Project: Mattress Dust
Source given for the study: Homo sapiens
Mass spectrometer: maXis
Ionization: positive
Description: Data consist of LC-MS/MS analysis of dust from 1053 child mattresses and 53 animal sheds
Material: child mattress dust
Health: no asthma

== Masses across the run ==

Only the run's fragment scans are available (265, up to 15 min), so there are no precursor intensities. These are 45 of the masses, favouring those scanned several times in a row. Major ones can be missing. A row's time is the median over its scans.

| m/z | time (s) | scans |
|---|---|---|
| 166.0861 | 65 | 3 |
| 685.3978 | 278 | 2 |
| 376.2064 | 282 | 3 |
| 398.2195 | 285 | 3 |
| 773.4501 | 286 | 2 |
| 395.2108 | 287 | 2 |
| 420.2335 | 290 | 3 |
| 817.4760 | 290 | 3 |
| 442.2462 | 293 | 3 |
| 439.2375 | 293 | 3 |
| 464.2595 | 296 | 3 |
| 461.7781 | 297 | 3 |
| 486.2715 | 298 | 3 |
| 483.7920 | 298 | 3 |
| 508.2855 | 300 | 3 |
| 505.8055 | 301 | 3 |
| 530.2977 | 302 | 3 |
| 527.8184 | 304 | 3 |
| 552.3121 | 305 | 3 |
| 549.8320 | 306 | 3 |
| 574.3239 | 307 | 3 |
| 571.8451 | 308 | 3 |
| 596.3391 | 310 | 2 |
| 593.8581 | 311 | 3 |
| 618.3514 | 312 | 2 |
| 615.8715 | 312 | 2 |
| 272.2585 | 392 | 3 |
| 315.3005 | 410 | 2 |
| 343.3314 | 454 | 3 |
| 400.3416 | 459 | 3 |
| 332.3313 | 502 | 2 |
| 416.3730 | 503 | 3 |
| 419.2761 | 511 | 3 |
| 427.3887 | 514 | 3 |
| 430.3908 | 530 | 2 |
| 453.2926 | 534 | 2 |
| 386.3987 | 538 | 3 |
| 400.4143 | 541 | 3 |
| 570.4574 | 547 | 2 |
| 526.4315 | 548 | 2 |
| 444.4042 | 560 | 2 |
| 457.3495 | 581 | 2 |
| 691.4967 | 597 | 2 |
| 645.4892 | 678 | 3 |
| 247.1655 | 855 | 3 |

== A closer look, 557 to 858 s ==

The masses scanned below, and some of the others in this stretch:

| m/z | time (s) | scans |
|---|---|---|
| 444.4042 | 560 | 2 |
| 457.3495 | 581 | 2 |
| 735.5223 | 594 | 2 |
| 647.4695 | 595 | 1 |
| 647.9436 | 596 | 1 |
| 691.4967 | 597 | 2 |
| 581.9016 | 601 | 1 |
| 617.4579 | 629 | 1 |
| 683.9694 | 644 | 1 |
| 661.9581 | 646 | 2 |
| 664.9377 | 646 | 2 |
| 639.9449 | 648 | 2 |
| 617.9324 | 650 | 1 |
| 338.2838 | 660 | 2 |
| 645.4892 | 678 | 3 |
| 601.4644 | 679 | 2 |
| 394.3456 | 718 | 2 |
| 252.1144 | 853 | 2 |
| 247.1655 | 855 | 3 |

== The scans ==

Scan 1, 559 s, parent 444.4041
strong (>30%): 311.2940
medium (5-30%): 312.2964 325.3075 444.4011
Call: Best ion formula, uncertain: C26H54NO4+. Confidence 0.68.
Chance of each structure for C26H54NO4 [M]+: 11% CCCCCCCCCCCCCCCCCC(=O)OCC[N+](C)(C)CCOCCO (in silico); 89% not listed
Fragment ions: 311.2940 = C20H39O2+ (C6H15NO2 lost); 325.3075 = C21H41O2+ (C5H13NO2 lost); 444.4011 = C26H54NO4+ (precursor)

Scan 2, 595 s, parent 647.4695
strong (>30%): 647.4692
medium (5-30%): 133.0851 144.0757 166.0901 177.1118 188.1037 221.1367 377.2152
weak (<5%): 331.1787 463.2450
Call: Best ion formula, uncertain: C33H68NaO10+. A better scan would help confirm this. Confidence 0.73.
Chance of each structure for C33H68O10 [M+Na]+: 15% CCCCCCCCCCCCCCCOCCOCCOCCOCCOCCOCCOCCOCCOCCO; 6% CCCCCCCCCCCCOCC(C)OCC(C)OCC(C)OCCOCCOCCOCCOCCOCCO; 5% CCCCCCCCCCCCCOCCOCCOCCOCCOCCOCCOCCOCCOCCOCC; 74% not listed
Fragment ions: 133.0851 = C6H13O3+; 221.1367 = C10H21O5+; 331.1787 = C16H27O7+; 377.2152 = C16H34NaO8+; 647.4692 = C33H68NaO10+ (precursor)

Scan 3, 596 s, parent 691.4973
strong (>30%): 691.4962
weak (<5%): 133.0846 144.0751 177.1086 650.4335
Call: Best ion formula, uncertain: C35H72NaO11+. This ion alone may not settle the call.

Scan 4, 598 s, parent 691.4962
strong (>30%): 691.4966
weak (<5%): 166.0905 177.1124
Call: Best ion formula, uncertain: C35H72NaO11+. A better scan would help confirm this.

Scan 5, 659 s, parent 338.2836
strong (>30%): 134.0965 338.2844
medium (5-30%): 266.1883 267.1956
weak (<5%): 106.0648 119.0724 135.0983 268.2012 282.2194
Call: [M+H]+ of C24H35N, probably CC(C)(C)CC(C)(C)c1ccc(Nc2ccc(C(C)(C)C)cc2)cc1. Confidence 0.75.
Chance of each structure for C24H35N [M+H]+: 75% CC(C)(C)CC(C)(C)c1ccc(Nc2ccc(C(C)(C)C)cc2)cc1; 25% not listed
Fragment ions: 106.0648 = C7H8N+; 134.0965 = C9H12N+; 266.1883 = C19H24N+ (C5H12 lost); 282.2194 = C20H28N+ (C4H8 lost); 338.2844 = C24H36N+ (precursor)

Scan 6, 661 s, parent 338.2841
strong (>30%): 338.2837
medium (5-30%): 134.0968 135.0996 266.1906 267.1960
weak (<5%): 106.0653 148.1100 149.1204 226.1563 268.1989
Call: [M+H]+ of C24H35N, probably CC(C)(C)CC(C)(C)c1ccc(Nc2ccc(C(C)(C)C)cc2)cc1. Confidence 0.75. Likely class: Benzene and substituted derivatives.
Chance of each structure for C24H35N [M+H]+: 75% CC(C)(C)CC(C)(C)c1ccc(Nc2ccc(C(C)(C)C)cc2)cc1; 25% not listed
Fragment ions: 106.0653 = C7H8N+; 134.0968 = C9H12N+; 226.1563 = C16H20N+ (C8H16 lost); 266.1906 = C19H24N+ (C5H12 lost); 338.2837 = C24H36N+ (precursor)

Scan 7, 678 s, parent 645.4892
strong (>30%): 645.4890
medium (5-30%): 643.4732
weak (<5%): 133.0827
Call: Best ion formula, uncertain: C34H70NaO9+.

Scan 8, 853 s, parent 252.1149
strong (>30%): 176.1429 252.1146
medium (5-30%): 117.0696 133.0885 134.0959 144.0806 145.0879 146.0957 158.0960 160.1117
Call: Tentative formulas, best first: C14H19ClNO+, score 0.44. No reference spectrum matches. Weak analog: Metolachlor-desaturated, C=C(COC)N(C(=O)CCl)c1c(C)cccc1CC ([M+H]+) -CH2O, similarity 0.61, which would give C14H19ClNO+.

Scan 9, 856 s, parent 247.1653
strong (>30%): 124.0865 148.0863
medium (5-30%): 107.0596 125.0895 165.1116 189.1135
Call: Best ion formula, uncertain: C12H19N6+. Confidence 0.74.
Fragment ions: 107.0596 = C6H7N2+ (C6H12N4 lost); 124.0865 = C6H10N3+ (C6H9N3 lost); 148.0863 = C8H10N3+ (C4H9N3 lost); 165.1116 = C8H13N4+ (C4H6N2 lost); 189.1135 = C10H13N4+ (C2H6N2 lost)

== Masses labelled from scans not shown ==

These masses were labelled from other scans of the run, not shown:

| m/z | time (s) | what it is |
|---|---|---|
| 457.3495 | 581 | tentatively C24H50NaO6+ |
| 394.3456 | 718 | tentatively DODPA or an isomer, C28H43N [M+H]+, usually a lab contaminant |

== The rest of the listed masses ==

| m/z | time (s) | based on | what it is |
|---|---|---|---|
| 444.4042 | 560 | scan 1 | tentatively C26H54NO4+ |
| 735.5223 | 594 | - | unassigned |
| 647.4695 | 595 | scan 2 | tentatively C33H68NaO10+ |
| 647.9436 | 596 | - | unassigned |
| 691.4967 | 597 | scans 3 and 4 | tentatively C35H72NaO11+ |
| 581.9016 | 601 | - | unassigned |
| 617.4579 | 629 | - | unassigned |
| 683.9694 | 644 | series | likely an ethoxylated polymer, in a series with steps of C2H4O |
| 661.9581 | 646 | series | likely an ethoxylated polymer, in a series with steps of C2H4O |
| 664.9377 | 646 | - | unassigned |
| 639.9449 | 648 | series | likely an ethoxylated polymer, in a series with steps of C2H4O |
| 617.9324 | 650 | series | likely an ethoxylated polymer, in a series with steps of C2H4O |
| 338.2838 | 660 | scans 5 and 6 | likely CC(C)(C)CC(C)(C)c1ccc(Nc2ccc(C(C)(C)C)cc2)cc1, C24H35N [M+H]+, usually a lab contaminant |
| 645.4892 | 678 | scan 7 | tentatively C34H70NaO9+ |
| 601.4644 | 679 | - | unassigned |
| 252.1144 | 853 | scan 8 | unassigned |
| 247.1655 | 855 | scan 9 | tentatively C12H19N6+ |